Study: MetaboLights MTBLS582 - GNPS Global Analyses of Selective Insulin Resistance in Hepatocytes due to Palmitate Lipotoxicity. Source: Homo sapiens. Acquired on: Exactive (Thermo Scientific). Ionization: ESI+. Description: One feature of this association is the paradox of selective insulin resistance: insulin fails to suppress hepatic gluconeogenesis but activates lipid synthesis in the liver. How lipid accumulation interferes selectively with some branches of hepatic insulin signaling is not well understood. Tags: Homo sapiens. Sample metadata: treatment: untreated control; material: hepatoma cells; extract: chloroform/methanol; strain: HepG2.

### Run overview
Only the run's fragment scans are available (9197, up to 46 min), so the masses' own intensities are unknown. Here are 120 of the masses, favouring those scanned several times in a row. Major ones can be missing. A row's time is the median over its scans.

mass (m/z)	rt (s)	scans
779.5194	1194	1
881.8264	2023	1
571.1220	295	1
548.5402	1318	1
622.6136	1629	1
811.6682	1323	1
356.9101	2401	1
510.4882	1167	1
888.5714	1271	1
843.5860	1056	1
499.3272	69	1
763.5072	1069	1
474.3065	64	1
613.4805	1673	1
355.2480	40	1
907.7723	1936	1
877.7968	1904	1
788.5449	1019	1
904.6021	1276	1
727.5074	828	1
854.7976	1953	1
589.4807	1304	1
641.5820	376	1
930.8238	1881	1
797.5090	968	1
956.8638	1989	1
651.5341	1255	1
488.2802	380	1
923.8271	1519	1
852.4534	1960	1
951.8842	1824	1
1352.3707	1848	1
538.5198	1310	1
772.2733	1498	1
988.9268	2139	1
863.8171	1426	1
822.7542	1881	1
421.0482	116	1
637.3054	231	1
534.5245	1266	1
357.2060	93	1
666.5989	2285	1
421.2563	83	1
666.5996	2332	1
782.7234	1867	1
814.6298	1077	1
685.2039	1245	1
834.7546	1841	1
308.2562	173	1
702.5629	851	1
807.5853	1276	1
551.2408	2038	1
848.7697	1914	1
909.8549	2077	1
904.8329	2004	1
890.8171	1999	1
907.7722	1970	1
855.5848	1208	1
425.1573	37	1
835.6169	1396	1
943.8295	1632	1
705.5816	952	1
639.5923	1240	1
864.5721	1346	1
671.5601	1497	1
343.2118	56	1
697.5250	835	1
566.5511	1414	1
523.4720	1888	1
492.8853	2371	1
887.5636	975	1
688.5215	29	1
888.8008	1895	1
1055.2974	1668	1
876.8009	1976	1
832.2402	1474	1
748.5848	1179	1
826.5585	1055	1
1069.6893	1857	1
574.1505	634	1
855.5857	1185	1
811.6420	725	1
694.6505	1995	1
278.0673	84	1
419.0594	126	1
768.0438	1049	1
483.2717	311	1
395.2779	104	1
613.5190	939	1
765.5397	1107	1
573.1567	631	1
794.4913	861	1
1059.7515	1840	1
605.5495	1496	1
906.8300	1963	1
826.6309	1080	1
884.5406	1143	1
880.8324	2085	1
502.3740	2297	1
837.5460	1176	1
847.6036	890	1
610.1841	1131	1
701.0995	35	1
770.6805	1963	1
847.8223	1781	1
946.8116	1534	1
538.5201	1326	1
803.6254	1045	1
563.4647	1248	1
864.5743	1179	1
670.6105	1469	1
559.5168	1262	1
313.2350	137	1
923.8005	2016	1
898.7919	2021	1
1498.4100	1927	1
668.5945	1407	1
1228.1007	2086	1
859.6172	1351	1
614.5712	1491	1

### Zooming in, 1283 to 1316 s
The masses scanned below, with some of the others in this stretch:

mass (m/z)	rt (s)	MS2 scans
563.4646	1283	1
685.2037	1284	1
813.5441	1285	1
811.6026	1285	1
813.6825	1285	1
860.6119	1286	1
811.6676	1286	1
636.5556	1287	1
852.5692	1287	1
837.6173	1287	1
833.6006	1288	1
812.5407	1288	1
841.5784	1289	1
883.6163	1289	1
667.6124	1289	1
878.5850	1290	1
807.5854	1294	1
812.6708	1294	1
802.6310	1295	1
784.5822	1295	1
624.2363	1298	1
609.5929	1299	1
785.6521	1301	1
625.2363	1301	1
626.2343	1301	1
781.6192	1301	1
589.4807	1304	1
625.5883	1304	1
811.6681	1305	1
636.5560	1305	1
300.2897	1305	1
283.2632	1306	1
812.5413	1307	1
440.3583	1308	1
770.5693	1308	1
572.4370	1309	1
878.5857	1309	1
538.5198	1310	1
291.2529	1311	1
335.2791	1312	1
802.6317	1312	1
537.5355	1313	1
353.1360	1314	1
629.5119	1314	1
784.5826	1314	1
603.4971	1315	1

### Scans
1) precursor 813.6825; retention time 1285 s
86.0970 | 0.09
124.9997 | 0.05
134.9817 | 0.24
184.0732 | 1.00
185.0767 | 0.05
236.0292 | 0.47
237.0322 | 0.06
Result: sphingomyelin; SM 42:2;O2; C47H93N2O6P; [M+H]+.
Assigned peaks:
- 184.0732: C5H15NO4P+
- 124.9997: C2H6O4P+
- 86.0970: C5H12N+

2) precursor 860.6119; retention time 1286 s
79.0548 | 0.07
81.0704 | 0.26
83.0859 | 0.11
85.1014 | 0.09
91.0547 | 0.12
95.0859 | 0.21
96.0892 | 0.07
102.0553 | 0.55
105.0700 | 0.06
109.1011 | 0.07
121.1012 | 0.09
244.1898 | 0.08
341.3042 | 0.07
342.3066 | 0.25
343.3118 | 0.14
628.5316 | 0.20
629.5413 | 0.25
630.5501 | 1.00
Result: By mass alone: 121.1012 C9H13+, 109.1011 C8H13+, 105.0700 C8H9+, 102.0553 C4H8NO2+, 95.0859 C7H11+, 91.0547 C7H7+, 85.1014 C6H13+, 83.0859 C6H11+, 81.0704 C6H9+, 79.0548 C6H7+. Formula: undetermined. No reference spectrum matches.

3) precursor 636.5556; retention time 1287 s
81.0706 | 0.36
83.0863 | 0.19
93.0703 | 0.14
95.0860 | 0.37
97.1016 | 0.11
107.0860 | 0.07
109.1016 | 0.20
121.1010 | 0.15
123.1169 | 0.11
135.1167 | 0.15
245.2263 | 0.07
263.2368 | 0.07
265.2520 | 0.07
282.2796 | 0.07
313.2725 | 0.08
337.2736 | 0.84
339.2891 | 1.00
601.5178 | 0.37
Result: The fragments point to diacylglycerol: DG 18:1_18:2, C39H70O5, [M+NH4]+.
Assigned peaks:
- 282.2796: C18H36NO+
- 245.2263: C18H29+
- 135.1167: C10H15+
- 123.1169: C9H15+
- 121.1010: C9H13+
- 109.1016: C8H13+
- 107.0860: C8H11+
- 97.1016: C7H13+
- 95.0860: C7H11+
- 93.0703: C7H9+
- 83.0863: C6H11+
- 81.0706: C6H9+

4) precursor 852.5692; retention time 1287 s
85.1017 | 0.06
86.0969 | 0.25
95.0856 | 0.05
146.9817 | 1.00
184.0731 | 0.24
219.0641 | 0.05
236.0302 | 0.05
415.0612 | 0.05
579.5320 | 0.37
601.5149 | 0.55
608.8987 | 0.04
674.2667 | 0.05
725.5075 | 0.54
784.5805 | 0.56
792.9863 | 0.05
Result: By mass alone: 95.0856 C7H11+, 86.0969 C5H12N+, 85.1017 C6H13+. Formula: undetermined. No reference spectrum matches.

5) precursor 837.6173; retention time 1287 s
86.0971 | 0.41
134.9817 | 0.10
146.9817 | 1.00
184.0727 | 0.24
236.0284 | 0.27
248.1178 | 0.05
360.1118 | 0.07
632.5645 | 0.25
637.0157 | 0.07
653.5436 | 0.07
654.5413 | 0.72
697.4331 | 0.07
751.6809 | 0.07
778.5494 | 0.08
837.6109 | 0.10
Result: Tentatively the lipid PC 38:2 (C46H88NO8P, [M+Na]+). The selected precursor is its M+1 isotope peak.

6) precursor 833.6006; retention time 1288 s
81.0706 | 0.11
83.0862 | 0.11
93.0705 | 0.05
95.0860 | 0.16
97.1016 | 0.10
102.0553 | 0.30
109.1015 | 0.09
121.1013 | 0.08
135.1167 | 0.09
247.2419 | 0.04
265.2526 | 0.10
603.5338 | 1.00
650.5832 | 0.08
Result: Tentatively CCCCCCCCC=CCCCCCCCC(=O)OCC(COP(=O)(O)OCCNC(=O)OCC)OC(=O)CCCCCCCC=CCCCCCCCC or a related isomer (C44H82NO10P, [M+NH4]+). Another ion of the same compound would help confirm this.
Assigned peaks:
- 603.5338: C34H71N2O6+
- 265.2526: C18H33O+
- 135.1167: C10H15+
- 121.1013: C9H13+
- 109.1015: C8H13+
- 102.0553: C4H8NO2+
- 97.1016: C7H13+
- 95.0860: C7H11+
- 93.0705: C7H9+
- 83.0862: C6H11+
- 81.0706: C6H9+

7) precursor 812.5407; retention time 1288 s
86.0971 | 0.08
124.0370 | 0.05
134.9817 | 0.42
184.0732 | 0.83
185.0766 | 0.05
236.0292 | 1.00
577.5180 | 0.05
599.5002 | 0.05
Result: Tentatively the lipid PS 36:1 (C42H80NO10P, [M+Na]+). Another ion of the same compound would help confirm this.
Assigned peaks:
- 577.5180: C35H70NaO4+
- 134.9817: CH5NaO4P+
- 124.0370: C4H7NNaO2+
- 86.0971: C5H12N+

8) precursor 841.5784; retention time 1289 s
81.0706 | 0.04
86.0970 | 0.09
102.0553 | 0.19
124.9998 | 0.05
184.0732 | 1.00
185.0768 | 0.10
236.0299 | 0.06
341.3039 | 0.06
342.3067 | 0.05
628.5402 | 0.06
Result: Tentatively the lipid PS 40:4 (C46H82NO10P, [M+H]+). The selected precursor is its M+1 isotope peak.

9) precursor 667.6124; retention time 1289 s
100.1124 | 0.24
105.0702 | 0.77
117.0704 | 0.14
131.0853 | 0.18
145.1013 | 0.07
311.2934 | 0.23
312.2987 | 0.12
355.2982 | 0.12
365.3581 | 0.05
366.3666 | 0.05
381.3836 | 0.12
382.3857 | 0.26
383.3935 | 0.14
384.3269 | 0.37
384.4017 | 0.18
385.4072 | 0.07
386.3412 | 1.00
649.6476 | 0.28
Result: By mass alone: 145.1013 C11H13+, 117.0704 C9H9+, 105.0702 C8H9+, 100.1124 C6H14N+. Formula: undetermined. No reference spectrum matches.

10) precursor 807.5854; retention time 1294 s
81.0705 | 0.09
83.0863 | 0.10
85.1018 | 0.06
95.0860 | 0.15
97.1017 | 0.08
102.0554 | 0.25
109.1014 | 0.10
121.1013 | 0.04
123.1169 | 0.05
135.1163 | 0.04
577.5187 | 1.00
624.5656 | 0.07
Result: Ion formula C45H85NaO8P+; adduct and structure open. Another ion of the same compound would help confirm this.
Assigned peaks:
- 577.5187: C35H70NaO4+
- 123.1169: C9H15+
- 121.1013: C9H13+
- 109.1014: C8H13+
- 97.1017: C7H13+
- 95.0860: C7H11+
- 85.1018: C6H13+
- 83.0863: C6H11+
- 81.0705: C6H9+

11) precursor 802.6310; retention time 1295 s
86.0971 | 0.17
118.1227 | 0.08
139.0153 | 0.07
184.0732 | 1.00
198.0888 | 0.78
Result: Level 3: PC 37:1 | C45H88NO8P | [M+H]+.
Assigned peaks:
- 198.0888: C6H17NO4P+
- 184.0732: C5H15NO4P+
- 139.0153: C3H8O4P+
- 118.1227: C6H16NO+
- 86.0971: C5H12N+

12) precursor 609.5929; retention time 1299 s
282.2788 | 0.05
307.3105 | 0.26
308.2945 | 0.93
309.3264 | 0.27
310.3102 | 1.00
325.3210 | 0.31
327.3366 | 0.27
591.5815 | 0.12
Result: Ion formula C38H77N2O3+; adduct and structure open.

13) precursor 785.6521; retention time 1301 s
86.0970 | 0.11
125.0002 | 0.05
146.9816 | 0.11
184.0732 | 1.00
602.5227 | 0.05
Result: [M+H]+ of SM 40:2;O2, C45H89N2O6P.
Assigned peaks:
- 184.0732: C5H15NO4P+
- 125.0002: C2H6O4P+
- 86.0970: C5H12N+

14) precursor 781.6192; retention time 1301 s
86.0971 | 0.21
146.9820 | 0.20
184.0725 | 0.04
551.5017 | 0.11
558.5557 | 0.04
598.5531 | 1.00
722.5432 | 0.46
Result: Ion formula C43H87N2NaO6P+; adduct and structure open.

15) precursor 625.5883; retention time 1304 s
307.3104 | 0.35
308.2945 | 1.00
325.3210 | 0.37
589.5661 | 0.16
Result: Ion formula C38H77N2O4+; adduct and structure open.

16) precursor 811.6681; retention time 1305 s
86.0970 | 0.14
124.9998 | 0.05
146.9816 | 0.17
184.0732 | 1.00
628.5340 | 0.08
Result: [M+H]+ of SM 42:3;O2, C47H91N2O6P.
Assigned peaks:
- 184.0732: C5H15NO4P+
- 124.9998: C2H6O4P+
- 86.0970: C5H12N+

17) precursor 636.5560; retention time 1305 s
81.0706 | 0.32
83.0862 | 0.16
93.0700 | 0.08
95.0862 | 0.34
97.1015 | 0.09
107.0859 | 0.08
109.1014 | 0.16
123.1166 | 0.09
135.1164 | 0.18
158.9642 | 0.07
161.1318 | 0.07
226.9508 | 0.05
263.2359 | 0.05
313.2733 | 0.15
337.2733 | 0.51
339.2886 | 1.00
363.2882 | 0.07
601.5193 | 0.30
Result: DG 18:1_18:2, C39H70O5, [M+NH4]+; diacylglycerol by its class-specific fragments. Double-bond positions are not determined.
Assigned peaks:
- 601.5193: C39H69O4+ (H2O + NH3 lost)
- 135.1164: C10H15+
- 123.1166: C9H15+
- 109.1014: C8H13+
- 107.0859: C8H11+
- 97.1015: C7H13+
- 95.0862: C7H11+
- 93.0700: C7H9+
- 83.0862: C6H11+
- 81.0706: C6H9+

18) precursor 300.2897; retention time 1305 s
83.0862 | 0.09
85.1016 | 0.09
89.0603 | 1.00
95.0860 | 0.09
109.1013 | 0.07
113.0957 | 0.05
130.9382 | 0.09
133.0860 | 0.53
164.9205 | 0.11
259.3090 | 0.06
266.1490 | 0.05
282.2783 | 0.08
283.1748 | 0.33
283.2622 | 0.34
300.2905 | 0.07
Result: Ion formula C18H38NO2+; adduct and structure open.

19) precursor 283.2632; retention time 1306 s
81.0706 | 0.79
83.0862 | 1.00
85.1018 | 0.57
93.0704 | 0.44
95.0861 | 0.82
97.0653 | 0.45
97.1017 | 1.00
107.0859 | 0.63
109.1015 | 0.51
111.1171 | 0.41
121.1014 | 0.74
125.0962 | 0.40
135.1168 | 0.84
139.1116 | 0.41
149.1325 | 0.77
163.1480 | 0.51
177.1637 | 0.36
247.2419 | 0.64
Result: Ion formula C18H35O2+; adduct and structure open.
Assigned peaks:
- 149.1325: C11H17+
- 139.1116: C9H15O+
- 135.1168: C10H15+
- 125.0962: C8H13O+
- 121.1014: C9H13+
- 111.1171: C8H15+
- 109.1015: C8H13+
- 107.0859: C8H11+
- 97.1017: C7H13+
- 97.0653: C6H9O+
- 95.0861: C7H11+
- 93.0704: C7H9+
- 85.1018: C6H13+
- 83.0862: C6H11+
- 81.0706: C6H9+

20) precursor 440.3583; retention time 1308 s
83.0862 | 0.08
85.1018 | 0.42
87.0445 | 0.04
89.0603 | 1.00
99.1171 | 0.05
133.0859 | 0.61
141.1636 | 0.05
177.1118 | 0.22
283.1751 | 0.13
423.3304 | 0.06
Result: C22H50NO7+; most likely C22H46O7 as [M+NH4]+. No structure assigned. Likely class: Organooxygen compounds.
Ranked candidates for C22H46O7 [M+NH4]+:
- 0.45 CCCCCCCCCCOCCOCCOCCOCCOCCOCCO
- 0.06 CC(C)CCCCCCCOCCOCCOCCOCCOCCOCCO
- 0.49 other
Assigned peaks:
- 177.1118: C8H17O4+
- 141.1636: C10H21+
- 133.0859: C6H13O3+
- 99.1171: C7H15+
- 89.0603: C4H9O2+
- 87.0445: C4H7O2+
- 85.1018: C6H13+
- 83.0862: C6H11+

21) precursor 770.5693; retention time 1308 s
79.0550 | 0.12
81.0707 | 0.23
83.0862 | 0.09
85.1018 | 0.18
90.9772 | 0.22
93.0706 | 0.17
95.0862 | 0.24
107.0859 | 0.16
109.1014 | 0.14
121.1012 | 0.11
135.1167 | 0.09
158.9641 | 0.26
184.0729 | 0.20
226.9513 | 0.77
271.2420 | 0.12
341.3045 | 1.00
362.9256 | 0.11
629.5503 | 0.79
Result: Ion formula C43H81NO8P+; adduct and structure open.

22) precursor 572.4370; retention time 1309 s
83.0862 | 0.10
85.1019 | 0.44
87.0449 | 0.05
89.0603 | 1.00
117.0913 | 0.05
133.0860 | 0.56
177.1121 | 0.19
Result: C28H62NO10+; most likely C28H58O10 as [M+NH4]+. No structure assigned. Likely class: Organooxygen compounds.
Ranked candidates for C28H58O10 [M+NH4]+:
- 0.40 CCCCCCCCCCOCCOCCOCCOCCOCCOCCOCCOCCOCCO
- 0.05 CC(C)CCCCCCCOCCOCCOCCOCCOCCOCCOCCOCCOCCO
- 0.55 other
Assigned peaks:
- 177.1121: C8H17O4+
- 133.0860: C6H13O3+
- 117.0913: C6H13O2+
- 89.0603: C4H9O2+
- 87.0449: C4H7O2+
- 85.1019: C6H13+
- 83.0862: C6H11+

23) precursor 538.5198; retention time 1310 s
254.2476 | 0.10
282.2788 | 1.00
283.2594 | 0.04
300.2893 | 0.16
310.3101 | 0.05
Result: Ion formula C34H68NO3+; adduct and structure open.

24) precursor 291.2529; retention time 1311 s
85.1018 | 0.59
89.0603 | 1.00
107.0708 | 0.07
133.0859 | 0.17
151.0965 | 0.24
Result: C16H35O4+; most likely C16H34O4 as [M+H]+. No structure assigned. Likely class: Organooxygen compounds.
Assigned peaks:
- 151.0965: C6H15O4+
- 107.0708: C4H11O3+
- 85.1018: C6H13+

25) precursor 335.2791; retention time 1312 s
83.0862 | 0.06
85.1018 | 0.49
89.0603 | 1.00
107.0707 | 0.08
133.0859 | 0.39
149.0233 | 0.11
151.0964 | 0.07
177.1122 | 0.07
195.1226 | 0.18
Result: C18H39O5+; most likely C18H38O5 as [M+H]+. No structure assigned. Likely class: Organooxygen compounds.
Assigned peaks:
- 195.1226: C8H19O5+
- 151.0964: C6H15O4+
- 107.0707: C4H11O3+
- 85.1018: C6H13+
- 83.0862: C6H11+

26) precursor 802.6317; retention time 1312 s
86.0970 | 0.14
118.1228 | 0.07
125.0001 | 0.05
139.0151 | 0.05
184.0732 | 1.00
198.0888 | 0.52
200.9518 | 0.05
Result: PC 37:1, C45H88NO8P, [M+H]+; phosphatidylcholine by its class-specific fragments.
Assigned peaks:
- 198.0888: C6H17NO4P+
- 184.0732: C5H15NO4P+
- 139.0151: C3H8O4P+
- 125.0001: C2H6O4P+
- 118.1228: C6H16NO+
- 86.0970: C5H12N+

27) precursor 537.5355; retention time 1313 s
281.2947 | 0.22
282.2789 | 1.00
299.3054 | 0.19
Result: Ion formula C34H69N2O2+; adduct and structure open.

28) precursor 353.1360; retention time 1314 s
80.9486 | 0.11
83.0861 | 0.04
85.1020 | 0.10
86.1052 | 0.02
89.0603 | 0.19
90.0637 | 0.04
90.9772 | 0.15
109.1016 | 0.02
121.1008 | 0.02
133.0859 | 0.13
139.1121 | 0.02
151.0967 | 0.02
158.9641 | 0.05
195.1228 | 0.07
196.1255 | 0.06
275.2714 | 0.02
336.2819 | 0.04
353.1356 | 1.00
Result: By mass alone: 139.1121 C9H15O+, 133.0859 C6H13O3+, 109.1016 C8H13+, 89.0603 C4H9O2+, 85.1020 C6H13+, 83.0861 C6H11+. Formula: undetermined. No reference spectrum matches.

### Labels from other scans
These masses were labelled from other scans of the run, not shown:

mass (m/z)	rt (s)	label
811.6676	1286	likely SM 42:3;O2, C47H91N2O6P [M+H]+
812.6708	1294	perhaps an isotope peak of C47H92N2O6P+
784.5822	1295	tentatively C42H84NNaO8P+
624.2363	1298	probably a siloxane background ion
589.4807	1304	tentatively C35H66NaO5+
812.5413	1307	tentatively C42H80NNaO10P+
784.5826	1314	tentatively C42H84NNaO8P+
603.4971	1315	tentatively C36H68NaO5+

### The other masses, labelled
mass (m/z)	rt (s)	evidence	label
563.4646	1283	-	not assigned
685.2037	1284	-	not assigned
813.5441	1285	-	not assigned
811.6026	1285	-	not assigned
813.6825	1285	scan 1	SM 42:2;O2, C47H93N2O6P [M+H]+
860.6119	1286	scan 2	not assigned
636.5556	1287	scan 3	DG 18:1_18:2, C39H70O5 [M+NH4]+
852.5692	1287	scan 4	not assigned
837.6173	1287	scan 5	perhaps an isotope peak of C46H88NNaO8P+
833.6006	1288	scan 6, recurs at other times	tentatively CCCCCCCCC=CCCCCCCCC(=O)OCC(COP(=O)(O)OCCNC(=O)OCC)OC(=O)CCCCCCCC=CCCCCCCCC or an isomer, C44H82NO10P [M+NH4]+ (perhaps background, or a peak's tail)
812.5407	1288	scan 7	tentatively PS 36:1, C42H80NO10P [M+Na]+
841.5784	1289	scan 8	perhaps an isotope peak of C46H83NO10P+
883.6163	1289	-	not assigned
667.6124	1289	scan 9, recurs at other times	not assigned (perhaps background, or a peak's tail)
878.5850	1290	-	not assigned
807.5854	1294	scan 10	probably C45H85NaO8P+
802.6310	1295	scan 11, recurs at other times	PC 37:1, C45H88NO8P [M+H]+ (perhaps background, or a peak's tail)
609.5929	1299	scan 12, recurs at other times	probably C38H77N2O3+ (perhaps background, or a peak's tail)
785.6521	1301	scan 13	SM 40:2;O2, C45H89N2O6P [M+H]+
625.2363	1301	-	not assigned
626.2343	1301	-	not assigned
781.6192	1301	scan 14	probably C43H87N2NaO6P+
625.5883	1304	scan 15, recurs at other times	probably C38H77N2O4+ (perhaps background, or a peak's tail)
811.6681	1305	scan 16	SM 42:3;O2, C47H91N2O6P [M+H]+
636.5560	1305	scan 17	DG 18:1_18:2, C39H70O5 [M+NH4]+
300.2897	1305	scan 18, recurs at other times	probably C18H38NO2+ (perhaps background, or a peak's tail)
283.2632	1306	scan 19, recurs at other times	C18H35O2+ (perhaps background, or a peak's tail)
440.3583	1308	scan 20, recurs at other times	probably C22H46O7 [M+NH4]+ (perhaps background, or a peak's tail)
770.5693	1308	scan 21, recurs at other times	probably C43H81NO8P+ (perhaps background, or a peak's tail)
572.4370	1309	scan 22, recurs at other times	probably C28H58O10 [M+NH4]+ (perhaps background, or a peak's tail)
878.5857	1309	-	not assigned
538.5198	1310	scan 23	probably C34H68NO3+
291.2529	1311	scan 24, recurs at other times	probably C16H34O4 [M+H]+ (perhaps background, or a peak's tail)
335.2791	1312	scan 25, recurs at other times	probably C18H38O5 [M+H]+ (perhaps background, or a peak's tail)
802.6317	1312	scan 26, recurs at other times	PC 37:1, C45H88NO8P [M+H]+ (perhaps background, or a peak's tail)
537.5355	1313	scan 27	probably C34H69N2O2+
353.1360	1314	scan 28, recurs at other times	not assigned (perhaps background, or a peak's tail)
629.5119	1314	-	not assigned